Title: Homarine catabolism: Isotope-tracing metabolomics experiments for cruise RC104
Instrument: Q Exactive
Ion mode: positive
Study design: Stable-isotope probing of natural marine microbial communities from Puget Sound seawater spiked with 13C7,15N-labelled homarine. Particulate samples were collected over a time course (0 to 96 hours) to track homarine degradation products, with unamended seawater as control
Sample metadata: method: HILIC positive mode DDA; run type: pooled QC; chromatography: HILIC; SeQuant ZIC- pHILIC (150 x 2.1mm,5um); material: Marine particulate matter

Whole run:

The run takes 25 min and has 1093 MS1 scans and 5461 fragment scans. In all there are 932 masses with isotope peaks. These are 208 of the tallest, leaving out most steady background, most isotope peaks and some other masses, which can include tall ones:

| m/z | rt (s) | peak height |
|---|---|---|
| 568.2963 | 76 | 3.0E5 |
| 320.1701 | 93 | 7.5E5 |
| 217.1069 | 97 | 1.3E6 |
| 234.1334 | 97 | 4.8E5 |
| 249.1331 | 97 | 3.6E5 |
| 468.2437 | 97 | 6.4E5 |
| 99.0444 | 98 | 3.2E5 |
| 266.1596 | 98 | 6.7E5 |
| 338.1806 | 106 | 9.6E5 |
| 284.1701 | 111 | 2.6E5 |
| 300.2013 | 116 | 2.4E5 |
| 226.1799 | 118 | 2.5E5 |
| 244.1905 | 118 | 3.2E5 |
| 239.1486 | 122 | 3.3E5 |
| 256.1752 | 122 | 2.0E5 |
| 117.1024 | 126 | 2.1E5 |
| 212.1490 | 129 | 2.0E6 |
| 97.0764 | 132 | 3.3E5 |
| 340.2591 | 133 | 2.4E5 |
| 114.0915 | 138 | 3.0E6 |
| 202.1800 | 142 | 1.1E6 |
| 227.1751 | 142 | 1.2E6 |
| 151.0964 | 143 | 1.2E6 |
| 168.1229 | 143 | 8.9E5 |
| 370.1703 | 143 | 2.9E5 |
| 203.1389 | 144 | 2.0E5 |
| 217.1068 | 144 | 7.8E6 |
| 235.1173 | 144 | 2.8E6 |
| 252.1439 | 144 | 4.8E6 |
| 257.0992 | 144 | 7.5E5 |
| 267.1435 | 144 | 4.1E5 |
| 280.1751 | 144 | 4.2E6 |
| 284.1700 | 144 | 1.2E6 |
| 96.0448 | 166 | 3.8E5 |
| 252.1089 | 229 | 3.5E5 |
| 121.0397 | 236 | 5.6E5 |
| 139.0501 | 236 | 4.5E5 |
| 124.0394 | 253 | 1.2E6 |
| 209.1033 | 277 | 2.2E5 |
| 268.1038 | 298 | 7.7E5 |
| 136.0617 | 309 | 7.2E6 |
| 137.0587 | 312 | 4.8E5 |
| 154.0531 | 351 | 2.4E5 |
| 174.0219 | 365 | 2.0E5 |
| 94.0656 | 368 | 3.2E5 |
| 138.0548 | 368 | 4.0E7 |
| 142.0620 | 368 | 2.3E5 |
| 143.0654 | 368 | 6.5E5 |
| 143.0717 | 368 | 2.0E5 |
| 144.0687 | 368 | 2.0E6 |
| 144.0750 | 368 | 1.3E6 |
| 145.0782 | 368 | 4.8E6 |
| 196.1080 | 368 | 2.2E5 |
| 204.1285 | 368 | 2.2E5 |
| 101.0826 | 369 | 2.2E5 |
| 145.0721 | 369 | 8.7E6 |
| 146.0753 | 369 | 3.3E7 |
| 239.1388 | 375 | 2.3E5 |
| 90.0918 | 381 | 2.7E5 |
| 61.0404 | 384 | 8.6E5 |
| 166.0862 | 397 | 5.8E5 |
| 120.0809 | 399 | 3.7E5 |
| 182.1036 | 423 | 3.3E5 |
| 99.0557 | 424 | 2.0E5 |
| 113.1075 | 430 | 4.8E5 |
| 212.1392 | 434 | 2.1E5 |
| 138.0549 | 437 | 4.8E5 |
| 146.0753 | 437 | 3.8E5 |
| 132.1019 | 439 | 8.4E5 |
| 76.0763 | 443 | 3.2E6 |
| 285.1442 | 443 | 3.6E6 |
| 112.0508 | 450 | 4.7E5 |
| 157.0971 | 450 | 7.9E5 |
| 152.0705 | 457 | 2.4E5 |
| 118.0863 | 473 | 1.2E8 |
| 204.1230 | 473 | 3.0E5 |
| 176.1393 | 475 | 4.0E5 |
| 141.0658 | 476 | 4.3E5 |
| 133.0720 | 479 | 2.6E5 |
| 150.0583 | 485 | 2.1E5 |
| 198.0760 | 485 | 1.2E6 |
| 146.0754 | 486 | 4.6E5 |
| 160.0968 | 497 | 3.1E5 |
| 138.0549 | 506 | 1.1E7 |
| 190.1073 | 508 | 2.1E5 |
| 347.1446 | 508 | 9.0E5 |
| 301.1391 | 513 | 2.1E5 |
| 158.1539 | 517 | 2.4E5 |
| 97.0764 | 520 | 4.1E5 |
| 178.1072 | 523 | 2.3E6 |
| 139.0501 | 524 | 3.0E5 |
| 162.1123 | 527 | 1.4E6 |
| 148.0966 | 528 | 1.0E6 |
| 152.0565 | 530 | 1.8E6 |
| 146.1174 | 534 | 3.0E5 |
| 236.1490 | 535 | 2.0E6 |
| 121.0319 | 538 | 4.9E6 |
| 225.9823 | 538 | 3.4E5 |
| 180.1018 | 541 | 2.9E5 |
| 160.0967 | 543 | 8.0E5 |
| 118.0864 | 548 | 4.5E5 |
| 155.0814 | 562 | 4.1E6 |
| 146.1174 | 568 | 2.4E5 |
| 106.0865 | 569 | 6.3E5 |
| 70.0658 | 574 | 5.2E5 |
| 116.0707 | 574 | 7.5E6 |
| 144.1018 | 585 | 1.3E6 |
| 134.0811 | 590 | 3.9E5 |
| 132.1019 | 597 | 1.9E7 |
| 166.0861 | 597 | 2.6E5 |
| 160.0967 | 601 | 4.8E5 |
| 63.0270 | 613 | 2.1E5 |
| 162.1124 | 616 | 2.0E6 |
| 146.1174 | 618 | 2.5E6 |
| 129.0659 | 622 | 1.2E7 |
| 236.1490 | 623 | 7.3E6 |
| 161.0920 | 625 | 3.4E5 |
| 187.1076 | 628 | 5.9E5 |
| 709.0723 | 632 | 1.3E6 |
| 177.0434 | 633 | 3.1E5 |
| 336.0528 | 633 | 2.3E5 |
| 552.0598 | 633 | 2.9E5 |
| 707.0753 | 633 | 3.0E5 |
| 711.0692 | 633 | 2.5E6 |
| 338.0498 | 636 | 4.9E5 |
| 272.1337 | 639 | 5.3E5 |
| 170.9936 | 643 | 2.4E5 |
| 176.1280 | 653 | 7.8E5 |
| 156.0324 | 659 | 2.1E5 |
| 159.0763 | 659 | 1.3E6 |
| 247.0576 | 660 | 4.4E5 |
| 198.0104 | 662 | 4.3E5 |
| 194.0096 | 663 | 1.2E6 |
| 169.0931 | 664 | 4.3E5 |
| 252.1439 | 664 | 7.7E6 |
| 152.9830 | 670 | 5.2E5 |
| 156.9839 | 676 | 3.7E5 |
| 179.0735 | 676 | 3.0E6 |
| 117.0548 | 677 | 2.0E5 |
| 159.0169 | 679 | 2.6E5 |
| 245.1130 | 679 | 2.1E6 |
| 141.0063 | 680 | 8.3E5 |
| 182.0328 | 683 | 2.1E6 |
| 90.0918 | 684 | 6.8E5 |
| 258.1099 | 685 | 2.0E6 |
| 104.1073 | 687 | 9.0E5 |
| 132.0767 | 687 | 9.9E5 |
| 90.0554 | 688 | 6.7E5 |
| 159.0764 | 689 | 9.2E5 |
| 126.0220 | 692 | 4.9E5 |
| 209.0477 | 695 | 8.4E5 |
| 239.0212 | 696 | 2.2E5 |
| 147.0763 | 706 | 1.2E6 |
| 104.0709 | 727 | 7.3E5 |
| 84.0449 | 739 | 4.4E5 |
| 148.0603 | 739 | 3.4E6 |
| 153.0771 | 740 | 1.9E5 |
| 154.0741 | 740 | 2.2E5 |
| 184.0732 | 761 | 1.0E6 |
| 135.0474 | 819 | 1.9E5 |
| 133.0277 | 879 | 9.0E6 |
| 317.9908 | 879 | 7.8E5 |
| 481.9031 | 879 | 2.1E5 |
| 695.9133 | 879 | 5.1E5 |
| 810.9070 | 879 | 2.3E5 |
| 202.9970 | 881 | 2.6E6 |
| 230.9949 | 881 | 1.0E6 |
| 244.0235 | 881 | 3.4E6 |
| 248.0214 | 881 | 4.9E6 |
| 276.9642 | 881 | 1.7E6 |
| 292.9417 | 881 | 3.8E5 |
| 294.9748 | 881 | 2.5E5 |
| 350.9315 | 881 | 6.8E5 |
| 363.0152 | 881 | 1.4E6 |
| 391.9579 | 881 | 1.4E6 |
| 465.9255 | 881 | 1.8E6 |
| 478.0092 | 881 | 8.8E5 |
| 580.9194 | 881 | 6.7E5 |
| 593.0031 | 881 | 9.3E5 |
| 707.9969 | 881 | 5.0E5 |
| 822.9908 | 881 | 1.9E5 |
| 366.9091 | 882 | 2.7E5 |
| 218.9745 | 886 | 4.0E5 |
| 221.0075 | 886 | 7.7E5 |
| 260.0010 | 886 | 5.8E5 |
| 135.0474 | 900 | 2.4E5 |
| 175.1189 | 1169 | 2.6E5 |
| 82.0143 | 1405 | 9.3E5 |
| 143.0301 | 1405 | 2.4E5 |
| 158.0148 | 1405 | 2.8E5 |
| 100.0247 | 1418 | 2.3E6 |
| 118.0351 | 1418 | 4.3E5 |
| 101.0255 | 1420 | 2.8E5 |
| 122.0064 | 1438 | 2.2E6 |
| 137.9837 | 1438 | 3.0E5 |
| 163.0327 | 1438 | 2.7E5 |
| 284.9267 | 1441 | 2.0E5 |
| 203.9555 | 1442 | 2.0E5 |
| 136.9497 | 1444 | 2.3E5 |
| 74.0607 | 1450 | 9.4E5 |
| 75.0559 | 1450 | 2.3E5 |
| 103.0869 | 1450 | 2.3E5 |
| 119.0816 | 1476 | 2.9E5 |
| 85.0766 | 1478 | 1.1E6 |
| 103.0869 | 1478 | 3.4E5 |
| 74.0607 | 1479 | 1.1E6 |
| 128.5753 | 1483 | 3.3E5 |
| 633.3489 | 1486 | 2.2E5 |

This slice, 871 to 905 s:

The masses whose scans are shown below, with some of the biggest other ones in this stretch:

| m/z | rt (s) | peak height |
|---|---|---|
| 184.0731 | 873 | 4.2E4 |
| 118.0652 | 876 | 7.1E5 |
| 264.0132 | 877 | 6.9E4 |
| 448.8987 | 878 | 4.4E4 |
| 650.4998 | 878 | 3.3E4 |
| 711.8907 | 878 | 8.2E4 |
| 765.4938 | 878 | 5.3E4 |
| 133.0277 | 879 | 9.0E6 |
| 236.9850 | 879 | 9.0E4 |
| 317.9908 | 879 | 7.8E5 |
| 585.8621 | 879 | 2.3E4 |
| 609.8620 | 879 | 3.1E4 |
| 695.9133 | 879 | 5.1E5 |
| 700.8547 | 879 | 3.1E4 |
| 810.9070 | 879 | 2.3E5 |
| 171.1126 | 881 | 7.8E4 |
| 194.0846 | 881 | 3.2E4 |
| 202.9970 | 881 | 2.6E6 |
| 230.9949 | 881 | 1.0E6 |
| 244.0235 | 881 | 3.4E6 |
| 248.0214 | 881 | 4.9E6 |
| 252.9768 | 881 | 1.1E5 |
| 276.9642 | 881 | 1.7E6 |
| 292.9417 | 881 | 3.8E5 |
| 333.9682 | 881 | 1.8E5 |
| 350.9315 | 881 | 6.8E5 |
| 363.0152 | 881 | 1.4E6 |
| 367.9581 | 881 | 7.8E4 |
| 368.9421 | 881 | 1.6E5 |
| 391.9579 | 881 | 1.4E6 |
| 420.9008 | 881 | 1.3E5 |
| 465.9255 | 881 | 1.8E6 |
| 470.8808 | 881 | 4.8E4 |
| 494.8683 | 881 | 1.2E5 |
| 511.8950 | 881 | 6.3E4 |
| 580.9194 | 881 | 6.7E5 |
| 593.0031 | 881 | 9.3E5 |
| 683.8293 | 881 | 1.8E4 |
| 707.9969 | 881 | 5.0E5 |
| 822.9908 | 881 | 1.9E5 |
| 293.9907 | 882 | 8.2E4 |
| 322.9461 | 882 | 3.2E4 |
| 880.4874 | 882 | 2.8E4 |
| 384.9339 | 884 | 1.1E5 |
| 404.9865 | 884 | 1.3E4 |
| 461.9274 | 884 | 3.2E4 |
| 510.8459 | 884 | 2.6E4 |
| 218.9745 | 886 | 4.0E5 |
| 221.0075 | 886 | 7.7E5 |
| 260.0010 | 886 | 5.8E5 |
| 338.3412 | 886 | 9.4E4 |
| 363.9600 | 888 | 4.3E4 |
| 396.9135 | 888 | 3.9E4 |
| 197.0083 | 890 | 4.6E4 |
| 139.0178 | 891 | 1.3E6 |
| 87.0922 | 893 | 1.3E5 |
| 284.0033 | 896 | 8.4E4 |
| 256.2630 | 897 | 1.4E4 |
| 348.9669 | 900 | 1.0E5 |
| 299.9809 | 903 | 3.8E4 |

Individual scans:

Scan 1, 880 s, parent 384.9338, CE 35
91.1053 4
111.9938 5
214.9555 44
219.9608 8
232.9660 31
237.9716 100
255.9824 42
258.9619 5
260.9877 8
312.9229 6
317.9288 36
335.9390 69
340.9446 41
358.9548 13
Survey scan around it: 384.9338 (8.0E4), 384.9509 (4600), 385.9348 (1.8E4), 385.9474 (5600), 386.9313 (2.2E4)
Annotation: Reads as inorganic or metal-containing ion. (p = 0.80)

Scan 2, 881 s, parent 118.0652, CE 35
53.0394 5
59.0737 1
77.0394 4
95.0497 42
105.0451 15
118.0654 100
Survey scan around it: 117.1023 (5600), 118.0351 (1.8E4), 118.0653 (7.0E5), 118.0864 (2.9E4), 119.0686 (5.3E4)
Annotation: Assigned ions: 77.0394 C6H5+, 53.0394 C4H5+. Tentative composition C8H8N+.

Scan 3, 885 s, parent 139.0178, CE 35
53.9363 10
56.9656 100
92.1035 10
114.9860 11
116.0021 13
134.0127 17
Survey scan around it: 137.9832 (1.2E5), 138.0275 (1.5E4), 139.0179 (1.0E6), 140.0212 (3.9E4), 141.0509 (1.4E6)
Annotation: Probably not a sample metabolite as such: calcium adduct ion, CaC4H7N2O+. (p = 0.59)

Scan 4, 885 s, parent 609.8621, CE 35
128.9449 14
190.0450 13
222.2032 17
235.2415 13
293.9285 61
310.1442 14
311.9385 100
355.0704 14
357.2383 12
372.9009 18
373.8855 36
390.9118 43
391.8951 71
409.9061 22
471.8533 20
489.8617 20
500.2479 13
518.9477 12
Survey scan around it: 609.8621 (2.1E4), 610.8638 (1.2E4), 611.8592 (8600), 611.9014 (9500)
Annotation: Reads as inorganic or metal-containing ion. (p = 0.65)

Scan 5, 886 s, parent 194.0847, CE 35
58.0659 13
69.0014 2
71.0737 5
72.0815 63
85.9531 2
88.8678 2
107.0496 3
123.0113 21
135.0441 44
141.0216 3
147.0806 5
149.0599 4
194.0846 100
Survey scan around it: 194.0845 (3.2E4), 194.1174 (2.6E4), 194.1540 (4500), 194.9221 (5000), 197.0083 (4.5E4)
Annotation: Fragments: 123.0113 C3H7O3S+, 72.0815 C4H10N+, 58.0659 C3H8N+. Tentative composition C7H16NO3S+. (p = 0.77)

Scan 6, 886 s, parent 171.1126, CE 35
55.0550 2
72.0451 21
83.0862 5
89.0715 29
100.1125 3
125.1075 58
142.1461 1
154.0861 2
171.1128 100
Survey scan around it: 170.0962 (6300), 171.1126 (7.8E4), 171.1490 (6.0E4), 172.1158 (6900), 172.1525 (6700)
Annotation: Losses from the precursor: CH2O2 to 125.1075. Fragments: 125.1075 C7H13N2+, 89.0715 C3H9N2O+, 72.0451 C3H6NO+. Likely formula C8H14N2O2 ([M+H]+, ion C8H15N2O2+). (p = 0.83) Class: Carboxylic acids and derivatives.

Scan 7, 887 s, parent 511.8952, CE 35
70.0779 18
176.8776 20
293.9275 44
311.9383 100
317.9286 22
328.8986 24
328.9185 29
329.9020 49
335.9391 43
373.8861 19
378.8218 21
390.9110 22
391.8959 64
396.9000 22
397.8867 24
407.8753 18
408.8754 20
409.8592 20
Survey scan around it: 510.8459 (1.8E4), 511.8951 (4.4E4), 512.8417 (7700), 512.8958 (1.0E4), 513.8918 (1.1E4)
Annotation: Reads as inorganic or metal-containing ion. (p = 0.65)

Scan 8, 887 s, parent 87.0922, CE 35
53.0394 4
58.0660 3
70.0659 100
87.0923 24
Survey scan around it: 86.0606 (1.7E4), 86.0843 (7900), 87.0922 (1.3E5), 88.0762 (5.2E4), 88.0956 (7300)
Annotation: Losses from the precursor: NH3 to 70.0659. Likely formula C4H10N2 ([M+H]+, ion C4H11N2+). (p = 0.87)

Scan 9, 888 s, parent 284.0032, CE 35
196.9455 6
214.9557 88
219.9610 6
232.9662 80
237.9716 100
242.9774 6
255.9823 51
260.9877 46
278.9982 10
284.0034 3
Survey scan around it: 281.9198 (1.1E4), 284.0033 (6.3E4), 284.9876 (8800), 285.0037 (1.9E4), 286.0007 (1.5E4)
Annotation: Reads as inorganic or metal-containing ion. (p = 0.80)

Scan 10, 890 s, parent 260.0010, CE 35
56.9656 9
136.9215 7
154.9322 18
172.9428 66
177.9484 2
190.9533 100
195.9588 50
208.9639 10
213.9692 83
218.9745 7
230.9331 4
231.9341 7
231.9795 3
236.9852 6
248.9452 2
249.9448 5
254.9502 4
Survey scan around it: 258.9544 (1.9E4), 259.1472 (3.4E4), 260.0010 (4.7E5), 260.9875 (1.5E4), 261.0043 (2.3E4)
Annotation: Reads as inorganic or metal-containing ion. (p = 0.80)

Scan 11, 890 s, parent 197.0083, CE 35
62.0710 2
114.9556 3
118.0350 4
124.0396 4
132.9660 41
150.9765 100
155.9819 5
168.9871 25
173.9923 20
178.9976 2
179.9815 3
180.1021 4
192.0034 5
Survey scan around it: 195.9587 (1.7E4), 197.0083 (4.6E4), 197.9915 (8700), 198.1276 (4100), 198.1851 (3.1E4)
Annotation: Reads as inorganic or metal-containing ion. (p = 0.80)

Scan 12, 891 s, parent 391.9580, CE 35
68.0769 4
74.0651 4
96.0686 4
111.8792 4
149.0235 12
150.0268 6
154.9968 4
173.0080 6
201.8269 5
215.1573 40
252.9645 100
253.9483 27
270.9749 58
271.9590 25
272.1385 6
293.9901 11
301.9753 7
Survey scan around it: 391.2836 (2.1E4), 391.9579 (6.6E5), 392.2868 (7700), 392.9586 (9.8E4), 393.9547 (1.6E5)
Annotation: Reads as inorganic or metal-containing ion. (p = 0.80)

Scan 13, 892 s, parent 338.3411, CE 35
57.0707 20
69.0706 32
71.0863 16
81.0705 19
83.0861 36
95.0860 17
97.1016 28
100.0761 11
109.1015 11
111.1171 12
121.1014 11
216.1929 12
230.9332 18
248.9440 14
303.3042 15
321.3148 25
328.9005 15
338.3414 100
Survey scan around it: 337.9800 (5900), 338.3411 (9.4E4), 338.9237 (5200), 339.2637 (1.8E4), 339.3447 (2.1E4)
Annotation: Losses from the precursor: NH3 to 321.3148, H2O + NH3 to 303.3042. Fragments: 97.1016 C7H13+, 83.0861 C6H11+, 69.0706 C5H9+. Likely formula C22H43NO ([M+H]+, ion C22H44NO+). (p = 0.92)

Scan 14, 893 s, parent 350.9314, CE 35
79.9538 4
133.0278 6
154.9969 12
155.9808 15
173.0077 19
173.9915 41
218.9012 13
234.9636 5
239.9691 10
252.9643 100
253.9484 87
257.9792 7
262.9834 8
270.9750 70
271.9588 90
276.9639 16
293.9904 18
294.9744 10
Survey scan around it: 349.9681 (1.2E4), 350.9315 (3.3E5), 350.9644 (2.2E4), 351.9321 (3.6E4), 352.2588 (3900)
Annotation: Reads as inorganic or metal-containing ion. (p = 0.80)

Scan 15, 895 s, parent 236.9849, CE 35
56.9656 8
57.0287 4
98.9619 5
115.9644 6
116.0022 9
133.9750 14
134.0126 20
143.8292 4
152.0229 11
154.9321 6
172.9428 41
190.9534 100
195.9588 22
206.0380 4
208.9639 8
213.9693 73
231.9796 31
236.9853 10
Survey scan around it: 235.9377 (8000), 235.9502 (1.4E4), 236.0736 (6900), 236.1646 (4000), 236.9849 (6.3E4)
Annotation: Reads as inorganic or metal-containing ion. (p = 0.80)

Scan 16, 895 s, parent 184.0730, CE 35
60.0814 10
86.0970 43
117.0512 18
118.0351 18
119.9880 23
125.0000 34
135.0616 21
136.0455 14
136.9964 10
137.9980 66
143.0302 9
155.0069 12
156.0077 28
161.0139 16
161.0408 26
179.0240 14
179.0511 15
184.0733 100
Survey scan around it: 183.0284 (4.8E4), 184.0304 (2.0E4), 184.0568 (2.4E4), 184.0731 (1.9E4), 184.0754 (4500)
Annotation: Losses from the precursor: C3H9N to 125.0000, H3PO4 to 86.0970. Ion formula C5H15NO4P+; adduct and structure open. This scan alone may not settle the call. Some main peaks are unassigned, so the spectrum may be mixed. The spectrum may be mixed.

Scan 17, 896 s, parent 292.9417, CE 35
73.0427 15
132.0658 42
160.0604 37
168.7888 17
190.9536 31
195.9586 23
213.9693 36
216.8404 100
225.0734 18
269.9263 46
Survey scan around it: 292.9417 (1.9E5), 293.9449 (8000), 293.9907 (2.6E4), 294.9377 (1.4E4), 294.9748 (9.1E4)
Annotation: Reads as inorganic or metal-containing ion. (p = 0.65)

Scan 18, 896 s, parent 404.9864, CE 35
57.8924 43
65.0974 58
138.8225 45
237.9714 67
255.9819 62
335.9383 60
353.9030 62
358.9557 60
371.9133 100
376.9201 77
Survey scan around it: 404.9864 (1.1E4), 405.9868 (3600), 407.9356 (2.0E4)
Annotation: Reads as inorganic or metal-containing ion. (p = 0.65)

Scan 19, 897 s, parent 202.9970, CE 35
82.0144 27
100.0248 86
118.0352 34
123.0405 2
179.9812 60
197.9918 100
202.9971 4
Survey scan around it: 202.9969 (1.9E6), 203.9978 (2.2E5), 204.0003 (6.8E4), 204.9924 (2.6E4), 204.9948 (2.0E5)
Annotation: Probably not a sample metabolite as such: magnesium adduct ion, MgC4H7N2O4S+. (p = 0.50)

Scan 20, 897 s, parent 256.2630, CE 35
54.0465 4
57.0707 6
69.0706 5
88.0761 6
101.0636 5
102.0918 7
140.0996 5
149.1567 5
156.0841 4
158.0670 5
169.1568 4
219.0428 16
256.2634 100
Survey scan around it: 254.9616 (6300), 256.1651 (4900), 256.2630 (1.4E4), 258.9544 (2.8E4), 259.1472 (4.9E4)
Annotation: Tentative composition C16H34NO+. This scan alone may not settle the call.

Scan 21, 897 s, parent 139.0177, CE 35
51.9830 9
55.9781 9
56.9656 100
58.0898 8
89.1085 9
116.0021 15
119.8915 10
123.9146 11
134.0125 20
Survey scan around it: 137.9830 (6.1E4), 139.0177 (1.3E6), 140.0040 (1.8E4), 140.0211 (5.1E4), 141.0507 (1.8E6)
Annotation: Reads as inorganic or metal-containing ion. (p = 0.65)

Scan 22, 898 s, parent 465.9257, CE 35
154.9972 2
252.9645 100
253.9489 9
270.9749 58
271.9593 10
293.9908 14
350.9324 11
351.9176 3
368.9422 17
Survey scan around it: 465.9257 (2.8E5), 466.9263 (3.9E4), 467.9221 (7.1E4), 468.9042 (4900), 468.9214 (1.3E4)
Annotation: Reads as inorganic or metal-containing ion. (p = 0.80)

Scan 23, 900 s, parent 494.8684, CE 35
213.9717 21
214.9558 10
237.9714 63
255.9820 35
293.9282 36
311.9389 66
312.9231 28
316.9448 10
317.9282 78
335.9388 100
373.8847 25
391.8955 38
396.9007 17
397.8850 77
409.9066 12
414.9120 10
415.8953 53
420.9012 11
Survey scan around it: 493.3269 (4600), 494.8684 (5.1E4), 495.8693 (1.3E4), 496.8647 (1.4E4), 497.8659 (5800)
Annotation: Reads as inorganic or metal-containing ion. (p = 0.80)

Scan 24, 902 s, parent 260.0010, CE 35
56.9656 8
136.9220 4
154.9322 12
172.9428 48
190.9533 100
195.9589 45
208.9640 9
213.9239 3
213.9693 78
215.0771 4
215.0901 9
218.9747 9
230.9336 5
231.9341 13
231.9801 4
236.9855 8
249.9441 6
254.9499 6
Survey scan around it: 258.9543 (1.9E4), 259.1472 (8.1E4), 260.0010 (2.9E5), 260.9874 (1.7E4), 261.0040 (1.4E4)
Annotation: Reads as inorganic or metal-containing ion. (p = 0.80)

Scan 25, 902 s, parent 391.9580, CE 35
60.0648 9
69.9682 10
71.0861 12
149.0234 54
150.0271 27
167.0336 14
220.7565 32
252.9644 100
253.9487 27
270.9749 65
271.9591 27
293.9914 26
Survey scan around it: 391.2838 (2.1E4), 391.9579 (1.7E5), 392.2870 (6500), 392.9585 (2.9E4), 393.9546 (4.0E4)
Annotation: Reads as inorganic or metal-containing ion. (p = 0.80)

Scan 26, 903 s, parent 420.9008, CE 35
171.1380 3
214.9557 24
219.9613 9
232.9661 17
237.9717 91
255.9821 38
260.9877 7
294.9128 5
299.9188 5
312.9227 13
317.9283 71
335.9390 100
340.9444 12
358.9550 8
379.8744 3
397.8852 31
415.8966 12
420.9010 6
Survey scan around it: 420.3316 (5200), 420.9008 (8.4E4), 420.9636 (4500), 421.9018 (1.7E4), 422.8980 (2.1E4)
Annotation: Reads as inorganic or metal-containing ion. (p = 0.80)

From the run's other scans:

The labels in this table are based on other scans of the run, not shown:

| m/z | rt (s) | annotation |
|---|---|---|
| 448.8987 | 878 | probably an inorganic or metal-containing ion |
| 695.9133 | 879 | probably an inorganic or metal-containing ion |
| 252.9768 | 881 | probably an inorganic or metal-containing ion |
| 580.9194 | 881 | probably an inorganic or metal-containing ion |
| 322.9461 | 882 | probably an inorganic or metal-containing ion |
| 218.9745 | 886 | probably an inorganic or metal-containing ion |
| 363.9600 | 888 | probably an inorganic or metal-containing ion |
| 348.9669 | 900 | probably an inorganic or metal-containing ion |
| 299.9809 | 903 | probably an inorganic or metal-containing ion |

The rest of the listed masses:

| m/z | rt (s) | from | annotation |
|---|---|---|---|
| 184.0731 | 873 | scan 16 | probably C5H15NO4P+ (the spectrum may be mixed) |
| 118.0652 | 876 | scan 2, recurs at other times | tentatively C8H8N+ (perhaps background, or a peak's tail) |
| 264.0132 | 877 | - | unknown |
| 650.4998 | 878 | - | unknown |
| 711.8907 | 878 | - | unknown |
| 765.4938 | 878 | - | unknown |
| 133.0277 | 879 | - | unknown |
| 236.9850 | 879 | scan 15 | probably an inorganic or metal-containing ion |
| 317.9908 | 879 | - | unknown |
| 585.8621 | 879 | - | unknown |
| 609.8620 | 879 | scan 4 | probably an inorganic or metal-containing ion |
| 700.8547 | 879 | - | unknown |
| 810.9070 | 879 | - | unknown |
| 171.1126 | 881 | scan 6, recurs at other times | probably C8H14N2O2 [M+H]+ (perhaps background, or a peak's tail) |
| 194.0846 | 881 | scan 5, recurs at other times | tentatively C7H16NO3S+ (perhaps background, or a peak's tail) |
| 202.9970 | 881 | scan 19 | probably a magnesium adduct ion |
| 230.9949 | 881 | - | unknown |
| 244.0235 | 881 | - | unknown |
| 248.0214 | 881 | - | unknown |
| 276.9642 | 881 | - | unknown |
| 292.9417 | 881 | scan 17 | probably an inorganic or metal-containing ion |
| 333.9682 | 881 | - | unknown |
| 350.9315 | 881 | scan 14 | probably an inorganic or metal-containing ion |
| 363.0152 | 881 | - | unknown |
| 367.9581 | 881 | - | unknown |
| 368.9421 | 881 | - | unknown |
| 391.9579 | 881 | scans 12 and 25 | probably an inorganic or metal-containing ion |
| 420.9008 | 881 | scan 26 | probably an inorganic or metal-containing ion |
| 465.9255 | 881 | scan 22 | probably an inorganic or metal-containing ion |
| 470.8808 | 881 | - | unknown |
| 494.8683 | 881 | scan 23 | probably an inorganic or metal-containing ion |
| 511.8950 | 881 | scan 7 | probably an inorganic or metal-containing ion |
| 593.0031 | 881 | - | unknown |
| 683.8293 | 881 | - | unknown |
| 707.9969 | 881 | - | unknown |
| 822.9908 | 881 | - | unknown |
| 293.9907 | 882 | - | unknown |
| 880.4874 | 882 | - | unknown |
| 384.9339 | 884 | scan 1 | probably an inorganic or metal-containing ion |
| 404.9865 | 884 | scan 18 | probably an inorganic or metal-containing ion |
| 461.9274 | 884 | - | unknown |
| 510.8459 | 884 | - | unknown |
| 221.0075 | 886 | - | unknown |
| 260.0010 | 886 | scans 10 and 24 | probably an inorganic or metal-containing ion |
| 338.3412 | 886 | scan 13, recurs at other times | probably C22H43NO [M+H]+ (perhaps background, or a peak's tail) |
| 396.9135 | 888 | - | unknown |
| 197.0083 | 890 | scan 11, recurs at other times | probably an inorganic or metal-containing ion (perhaps background, or a peak's tail) |
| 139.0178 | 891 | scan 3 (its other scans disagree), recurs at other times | probably a calcium adduct ion (perhaps background, or a peak's tail) |
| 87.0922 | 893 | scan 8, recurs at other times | probably C4H10N2 [M+H]+ (perhaps background, or a peak's tail) |
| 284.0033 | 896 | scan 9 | probably an inorganic or metal-containing ion |
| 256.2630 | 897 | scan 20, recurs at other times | tentatively C16H34NO+ (perhaps background, or a peak's tail) |